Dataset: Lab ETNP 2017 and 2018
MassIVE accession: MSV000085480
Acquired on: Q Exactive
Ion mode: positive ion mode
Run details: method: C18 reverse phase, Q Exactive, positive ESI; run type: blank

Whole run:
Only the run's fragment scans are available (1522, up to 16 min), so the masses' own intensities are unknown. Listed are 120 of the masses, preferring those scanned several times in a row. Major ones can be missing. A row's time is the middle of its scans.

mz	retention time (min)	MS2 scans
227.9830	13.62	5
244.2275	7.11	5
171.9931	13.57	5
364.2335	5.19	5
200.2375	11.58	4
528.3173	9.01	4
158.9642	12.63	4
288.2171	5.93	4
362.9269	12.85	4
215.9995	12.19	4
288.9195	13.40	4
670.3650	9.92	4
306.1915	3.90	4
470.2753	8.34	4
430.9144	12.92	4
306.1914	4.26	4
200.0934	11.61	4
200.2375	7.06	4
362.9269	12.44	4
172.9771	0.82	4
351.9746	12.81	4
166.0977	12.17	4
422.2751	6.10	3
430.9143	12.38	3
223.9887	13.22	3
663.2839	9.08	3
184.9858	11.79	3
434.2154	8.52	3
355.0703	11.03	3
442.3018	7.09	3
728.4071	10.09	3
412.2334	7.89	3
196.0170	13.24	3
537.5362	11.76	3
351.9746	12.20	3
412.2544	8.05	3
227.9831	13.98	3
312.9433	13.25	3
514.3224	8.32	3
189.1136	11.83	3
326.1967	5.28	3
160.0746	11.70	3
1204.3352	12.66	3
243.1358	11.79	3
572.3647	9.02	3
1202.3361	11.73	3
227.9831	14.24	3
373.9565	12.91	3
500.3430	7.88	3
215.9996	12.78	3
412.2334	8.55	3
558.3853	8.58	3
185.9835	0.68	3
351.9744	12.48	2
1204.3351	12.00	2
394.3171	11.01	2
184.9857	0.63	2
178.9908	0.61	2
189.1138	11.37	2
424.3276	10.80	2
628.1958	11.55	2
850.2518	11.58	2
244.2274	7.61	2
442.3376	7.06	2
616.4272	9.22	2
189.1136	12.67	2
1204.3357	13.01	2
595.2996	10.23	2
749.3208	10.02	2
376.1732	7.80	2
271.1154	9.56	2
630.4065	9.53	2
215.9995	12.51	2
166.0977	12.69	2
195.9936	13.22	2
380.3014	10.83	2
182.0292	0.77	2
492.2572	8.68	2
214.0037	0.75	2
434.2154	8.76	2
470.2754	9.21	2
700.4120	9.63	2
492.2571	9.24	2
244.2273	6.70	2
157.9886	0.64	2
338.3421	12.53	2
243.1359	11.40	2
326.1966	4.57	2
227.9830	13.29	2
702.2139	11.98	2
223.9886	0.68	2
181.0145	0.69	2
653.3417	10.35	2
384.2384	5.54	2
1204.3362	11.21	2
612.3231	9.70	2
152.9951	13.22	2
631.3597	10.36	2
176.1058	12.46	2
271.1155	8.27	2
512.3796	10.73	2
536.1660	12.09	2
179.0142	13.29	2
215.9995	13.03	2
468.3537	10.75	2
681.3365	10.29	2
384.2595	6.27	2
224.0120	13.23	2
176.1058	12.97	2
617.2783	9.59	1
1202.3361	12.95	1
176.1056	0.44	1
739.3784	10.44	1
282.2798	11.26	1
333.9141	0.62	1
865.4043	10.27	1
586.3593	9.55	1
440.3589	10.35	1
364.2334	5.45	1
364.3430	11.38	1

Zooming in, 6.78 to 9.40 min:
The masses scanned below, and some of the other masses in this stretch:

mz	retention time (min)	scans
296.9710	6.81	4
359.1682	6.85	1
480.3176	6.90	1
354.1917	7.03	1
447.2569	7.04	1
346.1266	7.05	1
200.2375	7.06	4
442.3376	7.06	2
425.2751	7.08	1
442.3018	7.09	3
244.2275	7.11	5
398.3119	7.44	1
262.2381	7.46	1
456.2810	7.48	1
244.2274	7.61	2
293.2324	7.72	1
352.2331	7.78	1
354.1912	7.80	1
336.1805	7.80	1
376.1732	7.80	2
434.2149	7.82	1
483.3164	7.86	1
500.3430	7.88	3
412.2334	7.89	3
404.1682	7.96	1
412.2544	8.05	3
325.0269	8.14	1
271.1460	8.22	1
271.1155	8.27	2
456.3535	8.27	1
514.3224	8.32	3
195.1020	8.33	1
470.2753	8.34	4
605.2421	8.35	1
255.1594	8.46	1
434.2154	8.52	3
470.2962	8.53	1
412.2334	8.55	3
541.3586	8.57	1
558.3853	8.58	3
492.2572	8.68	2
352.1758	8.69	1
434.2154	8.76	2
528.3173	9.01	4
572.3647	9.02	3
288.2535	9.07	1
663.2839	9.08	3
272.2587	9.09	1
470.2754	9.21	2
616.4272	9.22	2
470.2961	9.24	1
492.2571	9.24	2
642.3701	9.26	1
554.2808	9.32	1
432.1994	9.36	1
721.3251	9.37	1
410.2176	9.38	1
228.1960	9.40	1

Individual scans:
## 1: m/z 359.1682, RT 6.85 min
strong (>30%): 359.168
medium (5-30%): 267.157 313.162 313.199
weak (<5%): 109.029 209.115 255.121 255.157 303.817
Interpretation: Best ion formula, uncertain: C15H28NaO8+.
Peak formulas, by exact mass:
359.168 C15H28NaO8+ (precursor)
313.162 C14H26NaO6+ (loss of CH2O2)
267.157 C13H24NaO4+ (loss of C2H4O4)
255.157 C12H24NaO4+
255.121 C11H20NaO5+

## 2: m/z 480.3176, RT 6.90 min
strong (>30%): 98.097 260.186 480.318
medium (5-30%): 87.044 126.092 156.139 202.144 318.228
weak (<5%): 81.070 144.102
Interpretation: Formula candidates: C23H46NO9+, score 0.81. If C23H46NO9+: fragment formulas: 318.228 C16H32NO5+, 260.186 C13H26NO4+, 202.144 C10H20NO3+, 156.139 C9H18NO+, 87.044 C4H7O2+.

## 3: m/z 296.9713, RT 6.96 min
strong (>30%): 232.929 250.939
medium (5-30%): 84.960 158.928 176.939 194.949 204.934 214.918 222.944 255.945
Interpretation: Reads as inorganic or metal-containing ion.

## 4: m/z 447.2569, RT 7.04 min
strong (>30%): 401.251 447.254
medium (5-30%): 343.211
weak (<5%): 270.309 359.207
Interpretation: Likely formula C20H40O9 ([M+Na]+, ion C20H40NaO9+). This ion alone may not settle the call.
Peak formulas, by exact mass:
447.254 C20H40NaO9+ (precursor)
401.251 C19H38NaO7+ (loss of CH2O2)
359.207 C18H31O7+

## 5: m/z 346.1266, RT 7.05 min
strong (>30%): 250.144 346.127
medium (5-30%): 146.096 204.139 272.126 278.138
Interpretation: Precursor loses C2H2O3 to 272.126. Formula candidates: C16H21NNaO6+, score 0.29.

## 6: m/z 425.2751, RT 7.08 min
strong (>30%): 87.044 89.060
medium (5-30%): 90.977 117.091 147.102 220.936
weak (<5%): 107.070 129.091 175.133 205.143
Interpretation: Elutes with scan 4, and together they fit one molecule, C20H40O9, as [M+Na]+ there and [M+H]+ here. That would make the ion C20H41O9+.
Peak formulas, by exact mass:
147.102 C7H15O3+
129.091 C7H13O2+
117.091 C6H13O2+
89.060 C4H9O2+
87.044 C4H7O2+

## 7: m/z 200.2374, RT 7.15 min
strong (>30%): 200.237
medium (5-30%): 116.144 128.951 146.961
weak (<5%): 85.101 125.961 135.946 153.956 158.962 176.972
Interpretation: Best ion formula, uncertain: C13H30N+. This spectrum alone may not be enough to confirm it.

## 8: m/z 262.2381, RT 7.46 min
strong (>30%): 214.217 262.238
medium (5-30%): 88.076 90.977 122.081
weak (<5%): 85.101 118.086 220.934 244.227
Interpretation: Best ion formula, uncertain: C14H32NO3+.
Peak formulas, by exact mass:
262.238 C14H32NO3+ (precursor)
244.227 C14H30NO2+ (loss of H2O)
214.217 C13H28NO+ (loss of CH4O2)
122.081 C4H12NO3+
118.086 C5H12NO2+
88.076 C4H10NO+
Structure candidates for C14H32NO3 [M]+, most likely first:
0.14 CCCCCCCCCC[N+](O)(CCO)CCO (in silico)
0.86 other

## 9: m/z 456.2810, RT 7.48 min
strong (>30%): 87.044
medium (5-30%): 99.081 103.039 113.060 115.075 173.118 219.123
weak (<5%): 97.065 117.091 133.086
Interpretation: Best ion formula, uncertain: C20H42NO10+.
Peak formulas, by exact mass:
219.123 C10H19O5+
173.118 C9H17O3+
133.086 C6H13O3+
117.091 C6H13O2+
115.075 C6H11O2+
113.060 C6H9O2+
103.039 C4H7O3+
99.081 C6H11O+
97.065 C6H9O+
87.044 C4H7O2+

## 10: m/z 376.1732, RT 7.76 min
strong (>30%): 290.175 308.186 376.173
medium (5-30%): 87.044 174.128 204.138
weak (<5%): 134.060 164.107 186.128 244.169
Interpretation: Likely formula C18H27NO6 ([M+Na]+, ion C18H27NNaO6+). This ion alone may not settle the call.
Peak formulas, by exact mass:
376.173 C18H27NNaO6+ (precursor)
308.186 C17H26NO4+ (loss of CHNaO2)
290.175 C17H24NO3+ (loss of CH3NaO3)
204.138 C13H18NO+
174.128 C12H16N+
87.044 C4H7O2+

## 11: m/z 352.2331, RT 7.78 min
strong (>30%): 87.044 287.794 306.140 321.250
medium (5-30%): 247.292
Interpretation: Best ion formula, uncertain: C16H34NO7+. A better scan would help confirm this.

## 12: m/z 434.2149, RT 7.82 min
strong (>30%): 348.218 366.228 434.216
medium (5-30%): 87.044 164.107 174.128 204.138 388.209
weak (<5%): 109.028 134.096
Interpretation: Formula candidates: C21H33NNaO7+, score 0.15.

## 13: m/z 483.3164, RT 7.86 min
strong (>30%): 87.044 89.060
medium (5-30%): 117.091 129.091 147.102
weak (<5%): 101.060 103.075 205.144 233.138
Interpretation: Best ion formula, uncertain: C23H47O10+.
Peak formulas, by exact mass:
147.102 C7H15O3+
129.091 C7H13O2+
117.091 C6H13O2+
89.060 C4H9O2+
87.044 C4H7O2+

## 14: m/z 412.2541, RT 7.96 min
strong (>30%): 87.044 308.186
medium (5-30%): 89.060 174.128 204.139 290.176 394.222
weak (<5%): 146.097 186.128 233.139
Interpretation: Formula candidates: C18H38NO9+, score 0.42; C22H38NO4S+, score 0.09.

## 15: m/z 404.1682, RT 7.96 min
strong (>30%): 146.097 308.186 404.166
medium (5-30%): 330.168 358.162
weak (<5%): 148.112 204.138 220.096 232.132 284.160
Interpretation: Precursor loses CH2O2 to 358.162, C2H2O3 to 330.168. Formula candidates: C17H30N3O4S2+, score 0.58; C19H27NNaO7+, score 0.28. The first would be C17H29N3O4S2 as [M+H]+. If C17H30N3O4S2+: fragments: 358.162 C16H28N3O2S2+, 330.168 C15H28N3OS2+, 308.186 C17H26NO4+, 284.160 C13H22N3O4+, 232.132 C14H18NO2+, 220.096 C12H14NO3+, 204.138 C13H18NO+, 148.112 C10H14N+, 146.097 C10H12N+.

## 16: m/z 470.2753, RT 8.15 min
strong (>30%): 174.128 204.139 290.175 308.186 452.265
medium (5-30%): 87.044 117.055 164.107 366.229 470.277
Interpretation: Composition C24H40NO8+; not identified further.
Peak formulas, by exact mass:
470.277 C24H40NO8+ (precursor)
452.265 C24H38NO7+ (loss of H2O)
366.229 C20H32NO5+
308.186 C17H26NO4+
290.175 C17H24NO3+
204.139 C13H18NO+
174.128 C12H16N+
164.107 C10H14NO+
117.055 C5H9O3+
87.044 C4H7O2+

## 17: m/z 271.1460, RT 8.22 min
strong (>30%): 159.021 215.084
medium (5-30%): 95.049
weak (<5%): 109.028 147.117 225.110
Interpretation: Likely formula C14H23O3P ([M+H]+, ion C14H24O3P+).
Peak formulas, by exact mass:
215.084 C10H16O3P+ (loss of C4H8)
159.021 C6H8O3P+
Structure candidates for C14H23O3P [M+H]+, most likely first:
0.36 (2,4-ditert-butylphenyl) dihydrogen phosphite, CC(C)(C)c1ccc(OP(O)O)c(C(C)(C)C)c1
0.64 other

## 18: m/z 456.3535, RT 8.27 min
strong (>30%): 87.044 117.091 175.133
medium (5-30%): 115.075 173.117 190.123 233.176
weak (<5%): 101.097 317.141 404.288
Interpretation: Likely formula C22H46O8 ([M+NH4]+, ion C22H50NO8+).
Peak formulas, by exact mass:
233.176 C12H25O4+
190.123 C12H16NO+
175.133 C9H19O3+
173.117 C9H17O3+
117.091 C6H13O2+
115.075 C6H11O2+
101.097 C6H13O+
87.044 C4H7O2+
Structure candidates for C22H46O8 [M+NH4]+, most likely first:
0.09 COC(C)COC(C)COC(C)COC(C)COC(C)COC(C)COC(C)CO
0.07 COCC(C)OCC(C)OCC(C)OCC(C)OCC(C)OCC(C)OCC(C)O
0.84 other

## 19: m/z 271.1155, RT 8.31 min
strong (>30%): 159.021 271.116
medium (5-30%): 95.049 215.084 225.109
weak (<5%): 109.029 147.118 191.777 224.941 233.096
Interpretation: Best ion formula, uncertain: C11H20NaO6+. This ion alone may not settle the call.

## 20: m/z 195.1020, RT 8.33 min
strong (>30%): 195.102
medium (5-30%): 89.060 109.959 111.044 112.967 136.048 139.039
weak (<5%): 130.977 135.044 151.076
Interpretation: Likely formula C11H14O3 ([M+H]+, ion C11H15O3+).
Peak formulas, by exact mass:
195.102 C11H15O3+ (precursor)
151.076 C9H11O2+ (loss of C2H4O)
139.039 C7H7O3+ (loss of C4H8)
135.044 C8H7O2+ (loss of C3H8O)
111.044 C6H7O2+ (loss of C5H8O)

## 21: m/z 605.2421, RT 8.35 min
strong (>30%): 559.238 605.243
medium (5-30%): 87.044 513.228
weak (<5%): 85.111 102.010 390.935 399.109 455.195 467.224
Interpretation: Precursor loses CH2O2 to 559.238.

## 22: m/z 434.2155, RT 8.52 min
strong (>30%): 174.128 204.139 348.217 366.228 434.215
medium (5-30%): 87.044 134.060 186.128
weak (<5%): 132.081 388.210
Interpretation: Formula candidates: C21H33NNaO7+, score 0.21.

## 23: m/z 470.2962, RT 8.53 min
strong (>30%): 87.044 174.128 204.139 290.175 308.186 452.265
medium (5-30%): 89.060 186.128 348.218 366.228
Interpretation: Best ion formula, uncertain: C21H44NO10+.
Peak formulas, by exact mass:
366.228 C20H32NO5+
204.139 C13H18NO+
186.128 C13H16N+
174.128 C12H16N+
89.060 C4H9O2+
87.044 C4H7O2+

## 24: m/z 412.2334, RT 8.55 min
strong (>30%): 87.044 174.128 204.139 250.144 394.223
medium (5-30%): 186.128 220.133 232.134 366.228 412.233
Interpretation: Composition C21H34NO7+; not identified further.
Peak formulas, by exact mass:
412.233 C21H34NO7+ (precursor)
394.223 C21H32NO6+ (loss of H2O)
366.228 C20H32NO5+ (loss of CH2O2)
250.144 C14H20NO3+
232.134 C14H18NO2+
220.133 C13H18NO2+
204.139 C13H18NO+
186.128 C13H16N+
174.128 C12H16N+
87.044 C4H7O2+

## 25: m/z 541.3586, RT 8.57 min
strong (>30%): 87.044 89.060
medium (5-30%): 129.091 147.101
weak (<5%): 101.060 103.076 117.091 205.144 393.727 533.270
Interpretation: Best ion formula, uncertain: C26H53O11+.
Peak formulas, by exact mass:
147.101 C7H15O3+
129.091 C7H13O2+
117.091 C6H13O2+
89.060 C4H9O2+
87.044 C4H7O2+

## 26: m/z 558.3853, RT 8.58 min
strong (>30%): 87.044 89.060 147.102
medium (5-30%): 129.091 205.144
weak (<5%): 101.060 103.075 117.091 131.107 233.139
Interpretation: Likely formula C26H52O11 ([M+NH4]+, ion C26H56NO11+).
Peak formulas, by exact mass:
205.144 C10H21O4+
147.102 C7H15O3+
131.107 C7H15O2+
129.091 C7H13O2+
117.091 C6H13O2+
89.060 C4H9O2+
87.044 C4H7O2+

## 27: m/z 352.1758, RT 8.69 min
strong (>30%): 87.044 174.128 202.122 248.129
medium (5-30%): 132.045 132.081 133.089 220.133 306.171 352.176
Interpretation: Best ion formula, uncertain: C18H26NO6+.
Peak formulas, by exact mass:
352.176 C18H26NO6+ (precursor)
306.171 C17H24NO4+ (loss of CH2O2)
248.129 C14H18NO3+
220.133 C13H18NO2+
202.122 C13H16NO+
174.128 C12H16N+
132.081 C9H10N+
132.045 C8H6NO+
87.044 C4H7O2+

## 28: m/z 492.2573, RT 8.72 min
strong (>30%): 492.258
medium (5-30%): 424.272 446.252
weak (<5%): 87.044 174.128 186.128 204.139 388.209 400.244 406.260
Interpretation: Precursor loses CH2O2 to 446.252. Formula candidates: C24H39NNaO8+, score 0.56. The first would be C24H39NO8 as [M+Na]+. If C24H39NNaO8+: assigned ions: 446.252 C23H37NNaO6+, 424.272 C23H38NO6+, 406.260 C23H36NO5+, 400.244 C22H35NNaO4+, 388.209 C20H31NNaO5+, 204.139 C13H18NO+, 186.128 C13H16N+, 174.128 C12H16N+, 87.044 C4H7O2+.

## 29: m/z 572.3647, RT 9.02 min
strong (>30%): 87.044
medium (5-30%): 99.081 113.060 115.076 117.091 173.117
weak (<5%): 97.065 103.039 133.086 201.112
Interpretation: Likely formula C26H50O12 ([M+NH4]+, ion C26H54NO12+).
Peak formulas, by exact mass:
201.112 C10H17O4+
173.117 C9H17O3+
117.091 C6H13O2+
115.076 C6H11O2+
113.060 C6H9O2+
99.081 C6H11O+
87.044 C4H7O2+

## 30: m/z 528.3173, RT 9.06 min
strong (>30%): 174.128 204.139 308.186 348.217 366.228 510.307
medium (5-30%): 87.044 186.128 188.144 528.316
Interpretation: The ion is best explained as C27H46NO9+.
Peak formulas, by exact mass:
528.316 C27H46NO9+ (precursor)
510.307 C27H44NO8+ (loss of H2O)
366.228 C20H32NO5+
348.217 C20H30NO4+
308.186 C17H26NO4+
204.139 C13H18NO+
188.144 C13H18N+
186.128 C13H16N+
174.128 C12H16N+
87.044 C4H7O2+

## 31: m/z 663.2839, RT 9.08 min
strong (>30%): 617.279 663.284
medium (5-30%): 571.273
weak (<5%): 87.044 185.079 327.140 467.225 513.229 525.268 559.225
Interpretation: Best ion formula, uncertain: C28H48NaO16+.
Peak formulas, by exact mass:
663.284 C28H48NaO16+ (precursor)
617.279 C27H46NaO14+ (loss of CH2O2)
559.225 C22H39O16+
513.229 C23H38NaO11+
467.225 C22H36NaO9+
87.044 C4H7O2+

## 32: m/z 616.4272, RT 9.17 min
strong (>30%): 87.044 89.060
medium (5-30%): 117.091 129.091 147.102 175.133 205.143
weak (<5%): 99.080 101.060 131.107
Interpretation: Likely formula C29H58O12 ([M+NH4]+, ion C29H62NO12+).
Peak formulas, by exact mass:
205.143 C10H21O4+
175.133 C9H19O3+
147.102 C7H15O3+
131.107 C7H15O2+
129.091 C7H13O2+
117.091 C6H13O2+
89.060 C4H9O2+
87.044 C4H7O2+

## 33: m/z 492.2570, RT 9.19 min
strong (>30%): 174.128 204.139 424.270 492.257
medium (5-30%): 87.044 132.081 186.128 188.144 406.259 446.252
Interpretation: Precursor loses CH2O2 to 446.252. Formula candidates: C24H39NNaO8+, score 0.21.

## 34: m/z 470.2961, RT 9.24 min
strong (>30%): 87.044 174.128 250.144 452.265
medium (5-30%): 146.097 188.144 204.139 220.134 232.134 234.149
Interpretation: Best ion formula, uncertain: C21H44NO10+.
Peak formulas, by exact mass:
250.144 C14H20NO3+
234.149 C14H20NO2+
232.134 C14H18NO2+
220.134 C13H18NO2+
204.139 C13H18NO+
188.144 C13H18N+
174.128 C12H16N+
87.044 C4H7O2+

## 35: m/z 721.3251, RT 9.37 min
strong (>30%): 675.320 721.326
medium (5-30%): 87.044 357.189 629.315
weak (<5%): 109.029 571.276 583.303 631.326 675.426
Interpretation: Precursor loses CH2O2 to 675.320. Formula candidates: C41H45N4O8+, score 0.13.

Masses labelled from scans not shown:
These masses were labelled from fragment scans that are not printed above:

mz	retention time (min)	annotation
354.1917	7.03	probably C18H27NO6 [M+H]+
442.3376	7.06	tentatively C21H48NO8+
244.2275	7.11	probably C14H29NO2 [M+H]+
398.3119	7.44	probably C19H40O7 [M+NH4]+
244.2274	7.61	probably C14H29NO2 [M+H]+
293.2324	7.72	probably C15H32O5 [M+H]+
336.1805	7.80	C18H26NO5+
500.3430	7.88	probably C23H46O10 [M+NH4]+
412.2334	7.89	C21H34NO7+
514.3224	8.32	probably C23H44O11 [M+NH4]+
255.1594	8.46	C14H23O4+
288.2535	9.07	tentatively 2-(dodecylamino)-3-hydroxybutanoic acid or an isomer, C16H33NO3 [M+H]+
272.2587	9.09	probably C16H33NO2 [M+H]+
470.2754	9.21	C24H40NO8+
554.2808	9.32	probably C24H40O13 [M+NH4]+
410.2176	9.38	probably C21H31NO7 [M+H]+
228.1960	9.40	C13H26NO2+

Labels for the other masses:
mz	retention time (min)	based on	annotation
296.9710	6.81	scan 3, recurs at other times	probably an inorganic or metal-containing ion (perhaps background, or a peak's tail)
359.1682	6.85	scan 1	tentatively C15H28NaO8+
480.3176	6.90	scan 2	unknown
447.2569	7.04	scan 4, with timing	probably [M+Na]+ of the molecule that gives 425.2751 (C20H40O9)
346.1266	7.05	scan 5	unknown
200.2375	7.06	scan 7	tentatively C13H30N+
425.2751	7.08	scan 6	probably C20H40O9 [M+H]+
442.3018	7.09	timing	probably [M+NH4]+ of the molecule that gives 425.2751 (C20H40O9)
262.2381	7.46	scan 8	tentatively C14H32NO3+
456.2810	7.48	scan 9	tentatively C20H42NO10+
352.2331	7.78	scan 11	tentatively C16H34NO7+
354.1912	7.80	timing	probably [M+H]+ of the molecule that gives 376.1732 (C18H27NO6)
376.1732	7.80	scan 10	probably C18H27NO6 [M+Na]+
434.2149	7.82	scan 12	unknown
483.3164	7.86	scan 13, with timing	probably [M+H]+ of the molecule that gives 500.3430 (C23H46O10)
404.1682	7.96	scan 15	unknown
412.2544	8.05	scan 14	unknown
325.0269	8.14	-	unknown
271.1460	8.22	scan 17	probably C14H23O3P [M+H]+
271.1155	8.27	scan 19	tentatively C11H20NaO6+
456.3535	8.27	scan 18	probably C22H46O8 [M+NH4]+
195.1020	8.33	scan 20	probably C11H14O3 [M+H]+
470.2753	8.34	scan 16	C24H40NO8+
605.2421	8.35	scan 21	unknown
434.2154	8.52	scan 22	unknown
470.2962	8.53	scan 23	tentatively C21H44NO10+
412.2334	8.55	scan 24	C21H34NO7+
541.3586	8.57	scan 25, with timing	probably [M+H]+ of the molecule that gives 558.3853 (C26H52O11)
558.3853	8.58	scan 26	probably C26H52O11 [M+NH4]+
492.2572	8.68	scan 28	unknown
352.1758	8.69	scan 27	tentatively C18H26NO6+
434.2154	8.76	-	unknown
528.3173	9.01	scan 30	C27H46NO9+
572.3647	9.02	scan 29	probably C26H50O12 [M+NH4]+
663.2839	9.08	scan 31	tentatively C28H48NaO16+
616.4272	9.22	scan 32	probably C29H58O12 [M+NH4]+
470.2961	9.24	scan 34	tentatively C21H44NO10+
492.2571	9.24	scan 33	unknown
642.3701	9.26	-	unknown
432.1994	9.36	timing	probably [M+Na]+ of the molecule that gives 410.2176 (C21H31NO7)
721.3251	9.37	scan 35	unknown

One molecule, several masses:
- At 7.08 min, 3 masses probably come from one molecule, C20H40O9: 425.2751 [M+H]+, 447.2569 [M+Na]+ and 442.3018 [M+NH4]+.
- At 7.80 min, 2 masses probably come from one molecule, C18H27NO6: 376.1732 [M+Na]+ and 354.1912 [M+H]+.
- At 7.88 min, 2 masses probably come from one molecule, C23H46O10: 500.3430 [M+NH4]+ and 483.3164 [M+H]+.
- At 8.58 min, 2 masses probably come from one molecule, C26H52O11: 558.3853 [M+NH4]+ and 541.3586 [M+H]+.
- At 9.38 min, 2 masses probably come from one molecule, C21H31NO7: 410.2176 [M+H]+ and 432.1994 [M+Na]+.